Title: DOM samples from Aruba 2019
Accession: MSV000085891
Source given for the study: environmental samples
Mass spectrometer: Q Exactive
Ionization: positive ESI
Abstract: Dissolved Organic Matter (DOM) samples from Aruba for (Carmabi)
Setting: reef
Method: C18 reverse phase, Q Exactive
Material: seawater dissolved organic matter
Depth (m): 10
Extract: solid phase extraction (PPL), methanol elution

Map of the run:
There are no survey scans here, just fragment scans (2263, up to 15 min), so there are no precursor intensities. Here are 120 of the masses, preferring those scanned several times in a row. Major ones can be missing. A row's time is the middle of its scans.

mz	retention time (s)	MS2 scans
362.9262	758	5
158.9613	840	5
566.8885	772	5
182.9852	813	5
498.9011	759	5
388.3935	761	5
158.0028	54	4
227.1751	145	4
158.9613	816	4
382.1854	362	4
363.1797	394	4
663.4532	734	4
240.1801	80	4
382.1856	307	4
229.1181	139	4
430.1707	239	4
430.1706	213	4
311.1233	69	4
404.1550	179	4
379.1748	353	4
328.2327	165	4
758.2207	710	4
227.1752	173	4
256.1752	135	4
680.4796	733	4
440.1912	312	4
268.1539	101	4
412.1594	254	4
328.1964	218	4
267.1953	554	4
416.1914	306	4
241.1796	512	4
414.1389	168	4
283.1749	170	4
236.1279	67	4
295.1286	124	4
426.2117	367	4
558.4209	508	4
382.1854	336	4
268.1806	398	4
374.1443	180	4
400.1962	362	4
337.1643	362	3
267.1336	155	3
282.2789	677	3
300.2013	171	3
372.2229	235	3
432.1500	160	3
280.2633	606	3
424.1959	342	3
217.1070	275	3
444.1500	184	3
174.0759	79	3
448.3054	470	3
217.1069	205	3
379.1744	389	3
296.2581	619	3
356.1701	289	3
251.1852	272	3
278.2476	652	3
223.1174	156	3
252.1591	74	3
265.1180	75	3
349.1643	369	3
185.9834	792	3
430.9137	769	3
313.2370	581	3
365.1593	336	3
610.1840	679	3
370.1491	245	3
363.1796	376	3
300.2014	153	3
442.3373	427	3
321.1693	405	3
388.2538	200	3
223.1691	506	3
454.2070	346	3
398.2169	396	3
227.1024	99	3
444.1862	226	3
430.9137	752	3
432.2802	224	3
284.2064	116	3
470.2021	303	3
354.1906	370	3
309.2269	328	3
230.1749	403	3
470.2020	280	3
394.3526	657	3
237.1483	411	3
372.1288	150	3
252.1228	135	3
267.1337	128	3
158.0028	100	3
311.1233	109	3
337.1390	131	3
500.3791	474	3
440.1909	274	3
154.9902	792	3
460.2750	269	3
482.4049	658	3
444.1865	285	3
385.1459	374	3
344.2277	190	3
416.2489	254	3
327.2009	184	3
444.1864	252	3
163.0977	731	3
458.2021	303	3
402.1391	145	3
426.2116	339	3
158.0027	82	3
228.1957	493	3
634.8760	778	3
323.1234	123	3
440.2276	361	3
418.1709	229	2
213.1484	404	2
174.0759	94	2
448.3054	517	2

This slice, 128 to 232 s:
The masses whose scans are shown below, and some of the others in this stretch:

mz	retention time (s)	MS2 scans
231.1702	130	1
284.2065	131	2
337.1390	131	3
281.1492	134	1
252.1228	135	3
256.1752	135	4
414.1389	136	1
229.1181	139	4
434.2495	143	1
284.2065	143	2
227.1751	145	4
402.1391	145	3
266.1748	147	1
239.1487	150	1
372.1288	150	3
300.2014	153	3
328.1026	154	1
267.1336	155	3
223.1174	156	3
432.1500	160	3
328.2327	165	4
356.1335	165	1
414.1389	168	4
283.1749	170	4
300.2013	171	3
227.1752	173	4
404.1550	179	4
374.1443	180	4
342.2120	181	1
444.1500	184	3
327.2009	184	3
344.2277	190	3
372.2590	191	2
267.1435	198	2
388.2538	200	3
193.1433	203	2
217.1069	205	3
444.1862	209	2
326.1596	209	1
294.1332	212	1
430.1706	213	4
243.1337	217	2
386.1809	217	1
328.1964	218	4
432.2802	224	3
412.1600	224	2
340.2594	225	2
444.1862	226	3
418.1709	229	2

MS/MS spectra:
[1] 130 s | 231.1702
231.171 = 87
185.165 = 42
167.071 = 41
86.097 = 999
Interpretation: Tentatively H-Ile-Val-OH, CCC(C)C(N)C(=O)NC(C(=O)O)C(C)C or a related isomer (C11H22N2O3, [M+H]+). Estimated probability 0.53. Class: Carboxylic acids and derivatives.
Possible structures for C11H22N2O3 [M+H]+ (probability): H-Ile-Val-OH, CCC(C)C(N)C(=O)NC(C(=O)O)C(C)C 48%; Leucylvaline, CC(C)CC(N)C(=O)NC(C(=O)O)C(C)C 6%; none of these 46%
Assigned peaks: 231.171 precursor; 185.165 C10H21N2O+ (CH2O2 lost); 86.097 C5H12N+

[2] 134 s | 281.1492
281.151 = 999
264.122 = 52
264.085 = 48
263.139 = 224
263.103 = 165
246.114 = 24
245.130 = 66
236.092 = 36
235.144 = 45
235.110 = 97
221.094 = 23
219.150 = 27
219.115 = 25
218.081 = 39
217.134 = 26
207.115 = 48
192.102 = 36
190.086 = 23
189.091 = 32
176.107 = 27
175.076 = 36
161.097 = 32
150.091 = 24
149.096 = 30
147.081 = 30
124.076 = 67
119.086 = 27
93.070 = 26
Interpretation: Tentative composition C14H21N2O4+. Estimated probability 0.90.
Assigned peaks: 281.151 precursor; 264.122 C14H18NO4+ (NH3 lost); 263.139 C14H19N2O3+ (H2O lost); 245.130 C14H17N2O2+ (2 H2O lost); 236.092 C12H14NO4+ (C2H7N lost); 235.144 C13H19N2O2+ (CH2O2 lost); 219.150 C13H19N2O+ (CH2O3 lost); 218.081 C12H12NO3+; 217.134 C13H17N2O+ (CH2O2 + H2O lost); 192.102 C11H14NO2+ (C3H7NO2 lost); 190.086 C11H12NO2+ (C3H9NO2 lost); 189.091 C12H13O2+ (C2H8N2O2 lost); 176.107 C11H14NO+; 175.076 C11H11O2+; 161.097 C11H13O+; 150.091 C9H12NO+; 149.096 C10H13O+; 147.081 C10H11O+; 124.076 C7H10NO+; 119.086 C9H11+; 93.070 C7H9+

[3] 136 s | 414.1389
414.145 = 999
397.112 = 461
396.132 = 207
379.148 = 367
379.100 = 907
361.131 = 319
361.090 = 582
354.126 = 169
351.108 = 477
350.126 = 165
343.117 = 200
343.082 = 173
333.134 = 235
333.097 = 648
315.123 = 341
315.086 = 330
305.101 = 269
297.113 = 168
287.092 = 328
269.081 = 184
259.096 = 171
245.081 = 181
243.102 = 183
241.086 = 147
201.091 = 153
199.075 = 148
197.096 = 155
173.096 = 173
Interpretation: Mass differences fit NH3 to 397.112. No confident formula. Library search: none.

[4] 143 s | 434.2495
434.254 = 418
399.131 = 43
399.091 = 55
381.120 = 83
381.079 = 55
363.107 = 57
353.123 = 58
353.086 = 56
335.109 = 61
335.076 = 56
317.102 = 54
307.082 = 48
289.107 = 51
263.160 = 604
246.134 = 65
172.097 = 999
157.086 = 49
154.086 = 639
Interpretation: Small ions: 172.097 C8H14NO3+, 154.086 C8H12NO2+. Candidate ion formulas, none certain: C19H36N3O8+ 0.08. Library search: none.

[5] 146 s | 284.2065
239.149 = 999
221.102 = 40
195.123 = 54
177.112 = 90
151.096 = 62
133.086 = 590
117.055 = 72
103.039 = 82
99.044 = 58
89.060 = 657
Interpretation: Tentatively 3,6,9,12,15-Pentaoxaheptadecan-1-ol, CCOCCOCCOCCOCCOCCO (C12H26O6, [M+NH4]+). Estimated probability 0.54. Class: Organooxygen compounds.
Possible structures for C12H26O6 [M+NH4]+ (probability): 3,6,9,12,15-Pentaoxaheptadecan-1-ol, CCOCCOCCOCCOCCOCCO 54%; none of these 46%
Assigned peaks: 239.149 C10H23O6+ (C2H7N lost); 195.123 C8H19O5+ (C4H11NO lost); 151.096 C6H15O4+; 133.086 C6H13O3+; 117.055 C5H9O3+; 103.039 C4H7O3+; 99.044 C5H7O2+; 89.060 C4H9O2+

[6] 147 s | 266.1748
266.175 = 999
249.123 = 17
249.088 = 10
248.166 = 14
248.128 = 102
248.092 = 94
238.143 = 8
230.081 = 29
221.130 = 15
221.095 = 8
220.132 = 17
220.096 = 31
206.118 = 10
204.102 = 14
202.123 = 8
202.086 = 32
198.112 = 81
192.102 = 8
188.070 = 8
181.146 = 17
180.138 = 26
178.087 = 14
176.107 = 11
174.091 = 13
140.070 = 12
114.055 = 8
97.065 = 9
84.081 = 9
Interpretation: Composition C15H24NO3+; not identified further.

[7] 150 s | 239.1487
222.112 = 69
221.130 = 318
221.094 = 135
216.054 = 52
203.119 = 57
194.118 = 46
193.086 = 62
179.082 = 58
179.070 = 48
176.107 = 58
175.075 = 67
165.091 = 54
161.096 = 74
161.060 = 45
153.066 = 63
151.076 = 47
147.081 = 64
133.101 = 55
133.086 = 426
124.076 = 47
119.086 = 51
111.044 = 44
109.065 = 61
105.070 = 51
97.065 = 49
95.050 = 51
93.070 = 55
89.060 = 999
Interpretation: Small ions: 153.066 C7H9N2O2+, 133.101 C10H13+, 133.086 C6H13O3+, 109.065 C7H9O+, 105.070 C8H9+, 95.050 C6H7O+, 93.070 C7H9+, 89.060 C4H9O2+. Possible markers: 133.086 (polyethylene glycol unit), 89.060 (polyethylene glycol unit). No confident formula. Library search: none.

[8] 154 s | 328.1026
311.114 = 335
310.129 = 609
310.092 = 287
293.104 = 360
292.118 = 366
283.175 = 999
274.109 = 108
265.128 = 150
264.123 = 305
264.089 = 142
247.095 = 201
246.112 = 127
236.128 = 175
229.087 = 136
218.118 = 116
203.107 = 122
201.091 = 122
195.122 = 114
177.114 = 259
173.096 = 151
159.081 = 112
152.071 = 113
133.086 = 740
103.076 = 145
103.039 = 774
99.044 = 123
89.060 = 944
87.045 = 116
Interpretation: Mass differences fit H2O to 310.092, C6H8O6 to 152.071. Small ions: 152.071 C8H10NO2+, 133.086 C6H13O3+, 103.076 C5H11O2+, 103.039 C4H7O3+, 99.044 C5H7O2+, 89.060 C4H9O2+, 87.045 C4H7O2+. Possible markers: 133.086 (polyethylene glycol unit), 89.060 (polyethylene glycol unit). No confident formula. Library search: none.

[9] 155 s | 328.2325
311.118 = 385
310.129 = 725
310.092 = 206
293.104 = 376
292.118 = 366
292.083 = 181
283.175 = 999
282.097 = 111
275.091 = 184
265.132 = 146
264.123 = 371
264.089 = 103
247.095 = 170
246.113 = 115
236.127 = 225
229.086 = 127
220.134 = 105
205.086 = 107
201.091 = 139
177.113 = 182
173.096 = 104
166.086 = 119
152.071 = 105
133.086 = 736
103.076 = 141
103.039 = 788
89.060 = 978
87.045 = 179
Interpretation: Likely formula C14H30O7 ([M+NH4]+, ion C14H34NO7+).

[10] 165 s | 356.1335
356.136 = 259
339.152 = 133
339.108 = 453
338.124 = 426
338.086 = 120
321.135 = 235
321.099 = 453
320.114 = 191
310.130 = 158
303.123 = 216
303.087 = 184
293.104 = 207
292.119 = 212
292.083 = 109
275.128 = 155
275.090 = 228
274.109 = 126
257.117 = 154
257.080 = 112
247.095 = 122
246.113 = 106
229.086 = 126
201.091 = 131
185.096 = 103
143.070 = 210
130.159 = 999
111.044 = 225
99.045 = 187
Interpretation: Tentative composition C16H22NO8+.

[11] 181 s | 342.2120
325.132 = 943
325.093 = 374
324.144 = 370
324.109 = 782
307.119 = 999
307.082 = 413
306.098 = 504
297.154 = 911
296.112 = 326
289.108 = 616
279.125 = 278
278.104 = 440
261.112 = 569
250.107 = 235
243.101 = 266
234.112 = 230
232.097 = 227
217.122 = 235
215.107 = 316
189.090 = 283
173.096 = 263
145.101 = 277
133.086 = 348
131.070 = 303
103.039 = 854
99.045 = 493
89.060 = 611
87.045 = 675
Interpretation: Likely formula C14H28O8 ([M+NH4]+, ion C14H32NO8+). Some main peaks are unassigned, so the spectrum may be mixed.

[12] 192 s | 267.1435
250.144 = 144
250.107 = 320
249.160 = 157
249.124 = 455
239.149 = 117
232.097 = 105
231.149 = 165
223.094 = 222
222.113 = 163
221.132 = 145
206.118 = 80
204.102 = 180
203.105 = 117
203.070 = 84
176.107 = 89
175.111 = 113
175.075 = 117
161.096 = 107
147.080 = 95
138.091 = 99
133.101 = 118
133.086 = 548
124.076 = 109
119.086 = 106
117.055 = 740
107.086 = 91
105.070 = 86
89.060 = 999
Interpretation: Mass differences fit CO to 239.149. Small ions: 138.091 C8H12NO+, 133.086 C6H13O3+, 124.076 C7H10NO+, 119.086 C9H11+, 117.055 C5H9O3+, 107.086 C8H11+, 105.070 C8H9+, 89.060 C4H9O2+. Possible markers: 133.086 (polyethylene glycol unit), 89.060 (polyethylene glycol unit). Candidate ion formulas, none certain: C11H23O7+ 0.30. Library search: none.

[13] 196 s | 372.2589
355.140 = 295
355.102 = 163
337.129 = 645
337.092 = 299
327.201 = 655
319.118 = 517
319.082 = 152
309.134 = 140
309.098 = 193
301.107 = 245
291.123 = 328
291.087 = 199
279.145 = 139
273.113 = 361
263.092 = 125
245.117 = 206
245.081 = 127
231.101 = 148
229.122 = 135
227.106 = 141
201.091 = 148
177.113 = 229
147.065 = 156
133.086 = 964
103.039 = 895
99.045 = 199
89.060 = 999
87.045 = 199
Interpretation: Likely formula C16H34O8 ([M+NH4]+, ion C16H38NO8+). Some main peaks are unassigned, so the spectrum may be mixed.

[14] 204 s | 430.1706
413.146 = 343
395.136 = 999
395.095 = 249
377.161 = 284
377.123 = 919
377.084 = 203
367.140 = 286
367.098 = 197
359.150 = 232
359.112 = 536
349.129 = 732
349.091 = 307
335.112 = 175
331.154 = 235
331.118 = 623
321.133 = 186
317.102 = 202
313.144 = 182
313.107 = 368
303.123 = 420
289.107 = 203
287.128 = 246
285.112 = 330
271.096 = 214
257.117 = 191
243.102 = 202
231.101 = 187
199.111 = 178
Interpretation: Likely formula C19H24O10 ([M+NH4]+, ion C19H28NO10+). Estimated probability 0.97.
Assigned peaks: 413.146 C19H25O10+ (NH3 lost); 377.123 C19H21O8+ (2 H2O + NH3 lost); 367.140 C18H23O8+ (CH5NO2 lost); 359.112 C19H19O7+; 349.129 C18H21O7+; 335.112 C17H19O7+; 331.118 C18H19O6+; 321.133 C17H21O6+; 317.102 C17H17O6+; 313.107 C18H17O5+; 303.123 C17H19O5+; 289.107 C16H17O5+; 287.128 C17H19O4+; 285.112 C17H17O4+; 271.096 C16H15O4+; 257.117 C16H17O3+; 231.101 C14H15O3+; 199.111 C14H15O+

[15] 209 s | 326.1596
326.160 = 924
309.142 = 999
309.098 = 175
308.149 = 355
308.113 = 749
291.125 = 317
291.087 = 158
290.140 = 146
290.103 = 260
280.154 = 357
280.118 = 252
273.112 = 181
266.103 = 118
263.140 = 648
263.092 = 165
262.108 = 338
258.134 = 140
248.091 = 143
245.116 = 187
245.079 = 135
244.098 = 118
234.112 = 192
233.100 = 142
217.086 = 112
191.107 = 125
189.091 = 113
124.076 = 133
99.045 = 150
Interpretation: Tentative composition C16H24NO6+. This spectrum alone may not be enough to confirm it. Estimated probability 0.66.
Assigned peaks: 326.160 precursor; 308.149 C16H22NO5+ (H2O lost); 290.140 C16H20NO4+ (2 H2O lost); 280.154 C15H22NO4+ (CH2O2 lost); 280.118 C14H18NO5+ (C2H6O lost); 273.112 C16H17O4+ (2 H2O + NH3 lost); 266.103 C13H16NO5+ (C3H8O lost); 263.092 C14H15O5+; 262.108 C14H16NO4+; 258.134 C12H20NO5+ (C4H4O lost); 244.098 C14H14NO3+; 234.112 C13H16NO3+ (C3H8O3 lost); 217.086 C13H13O3+; 191.107 C12H15O2+; 189.091 C12H13O2+; 124.076 C7H10NO+; 99.045 C5H7O2+

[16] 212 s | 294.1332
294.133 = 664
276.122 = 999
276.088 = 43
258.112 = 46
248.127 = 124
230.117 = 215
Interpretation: Likely formula C15H19NO5 ([M+H]+, ion C15H20NO5+).

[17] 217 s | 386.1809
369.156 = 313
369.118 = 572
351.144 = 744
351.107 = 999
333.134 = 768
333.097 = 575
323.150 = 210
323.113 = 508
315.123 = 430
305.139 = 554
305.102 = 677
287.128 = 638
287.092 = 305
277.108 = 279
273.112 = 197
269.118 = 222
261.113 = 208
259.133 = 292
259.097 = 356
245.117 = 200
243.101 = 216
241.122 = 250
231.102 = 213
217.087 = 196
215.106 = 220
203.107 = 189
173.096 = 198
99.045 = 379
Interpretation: Likely formula C18H24O8 ([M+NH4]+, ion C18H28NO8+). Estimated probability 0.98.
Assigned peaks: 369.156 C18H25O8+ (NH3 lost); 351.144 C18H23O7+ (H2O + NH3 lost); 333.134 C18H21O6+ (2 H2O + NH3 lost); 323.150 C17H23O6+ (CH5NO2 lost); 323.113 C16H19O7+; 315.123 C18H19O5+; 305.139 C17H21O5+; 305.102 C16H17O6+; 287.128 C17H19O4+; 287.092 C16H15O5+; 277.108 C15H17O5+; 273.112 C16H17O4+; 269.118 C17H17O3+; 261.113 C15H17O4+; 259.133 C16H19O3+; 259.097 C15H15O4+; 245.117 C15H17O3+; 241.122 C16H17O2+; 203.107 C13H15O2+; 173.096 C12H13O+; 99.045 C5H7O2+

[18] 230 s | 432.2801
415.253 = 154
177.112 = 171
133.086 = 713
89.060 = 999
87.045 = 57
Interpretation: [M+NH4]+ of C18H38O10, probably Nonaethylene glycol, OCCOCCOCCOCCOCCOCCOCCOCCOCCO. Estimated probability 0.88.
Possible structures for C18H38O10 [M+NH4]+ (probability): Nonaethylene glycol, OCCOCCOCCOCCOCCOCCOCCOCCOCCO 88%; none of these 12%
Assigned peaks: 415.253 C18H39O10+ (NH3 lost); 177.112 C8H17O4+ from *CCOCCOCCOCCO; 133.086 C6H13O3+ from *CCOCCOCCO; 89.060 C4H9O2+ from *CCOCCO; 87.045 C4H7O2+

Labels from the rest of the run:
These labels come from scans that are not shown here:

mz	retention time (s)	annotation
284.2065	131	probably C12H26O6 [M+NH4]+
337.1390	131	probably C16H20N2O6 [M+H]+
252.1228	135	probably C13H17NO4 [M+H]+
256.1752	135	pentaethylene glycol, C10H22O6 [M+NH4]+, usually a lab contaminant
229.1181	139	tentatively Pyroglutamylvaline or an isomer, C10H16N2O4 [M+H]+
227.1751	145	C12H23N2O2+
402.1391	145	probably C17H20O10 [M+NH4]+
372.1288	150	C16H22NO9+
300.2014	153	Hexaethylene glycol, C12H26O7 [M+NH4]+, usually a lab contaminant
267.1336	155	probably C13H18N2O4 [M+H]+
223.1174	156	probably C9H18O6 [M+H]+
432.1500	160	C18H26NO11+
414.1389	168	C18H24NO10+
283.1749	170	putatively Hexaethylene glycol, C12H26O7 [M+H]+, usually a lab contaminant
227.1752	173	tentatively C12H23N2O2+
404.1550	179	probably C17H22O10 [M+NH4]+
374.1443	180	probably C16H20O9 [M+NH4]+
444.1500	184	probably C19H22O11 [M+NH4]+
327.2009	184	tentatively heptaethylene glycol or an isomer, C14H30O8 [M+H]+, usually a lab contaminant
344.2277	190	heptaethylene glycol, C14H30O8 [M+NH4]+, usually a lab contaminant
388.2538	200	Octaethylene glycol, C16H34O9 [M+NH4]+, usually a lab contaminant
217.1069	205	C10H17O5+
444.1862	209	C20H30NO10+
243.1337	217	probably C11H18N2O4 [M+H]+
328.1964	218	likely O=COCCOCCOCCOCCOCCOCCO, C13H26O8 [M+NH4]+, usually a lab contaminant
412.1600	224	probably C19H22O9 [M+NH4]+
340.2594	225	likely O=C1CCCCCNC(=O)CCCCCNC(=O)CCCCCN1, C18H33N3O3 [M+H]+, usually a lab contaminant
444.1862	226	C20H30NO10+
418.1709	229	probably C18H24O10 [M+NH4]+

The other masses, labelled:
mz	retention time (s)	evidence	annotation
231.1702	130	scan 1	tentatively H-Ile-Val-OH or an isomer, C11H22N2O3 [M+H]+
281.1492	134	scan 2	tentatively C14H21N2O4+
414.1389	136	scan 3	unknown
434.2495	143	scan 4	unknown
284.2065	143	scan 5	tentatively 3,6,9,12,15-Pentaoxaheptadecan-1-ol, C12H26O6 [M+NH4]+, usually a lab contaminant
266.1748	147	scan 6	probably C15H24NO3+
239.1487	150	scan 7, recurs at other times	unknown (perhaps background, or a peak's tail)
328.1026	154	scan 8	unknown
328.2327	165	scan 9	probably C14H30O7 [M+NH4]+
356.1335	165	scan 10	tentatively C16H22NO8+
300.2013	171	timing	probably [M+NH4]+ of the molecule that gives 283.1749 (putatively Hexaethylene glycol), usually a lab contaminant
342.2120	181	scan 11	probably C14H28O8 [M+NH4]+ (the spectrum may be mixed)
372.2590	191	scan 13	probably C16H34O8 [M+NH4]+ (the spectrum may be mixed)
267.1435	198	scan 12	unknown
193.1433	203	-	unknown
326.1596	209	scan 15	tentatively C16H24NO6+
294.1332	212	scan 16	probably C15H19NO5 [M+H]+
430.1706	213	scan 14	probably C19H24O10 [M+NH4]+
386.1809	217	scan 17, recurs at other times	probably C18H24O8 [M+NH4]+ (perhaps background, or a peak's tail)
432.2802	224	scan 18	likely Nonaethylene glycol, C18H38O10 [M+NH4]+, usually a lab contaminant

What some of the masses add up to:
- At 170 s, 2 masses probably come from one molecule, putatively Hexaethylene glycol (C12H26O7), usually a lab contaminant: 283.1749 [M+H]+ and 300.2013 [M+NH4]+.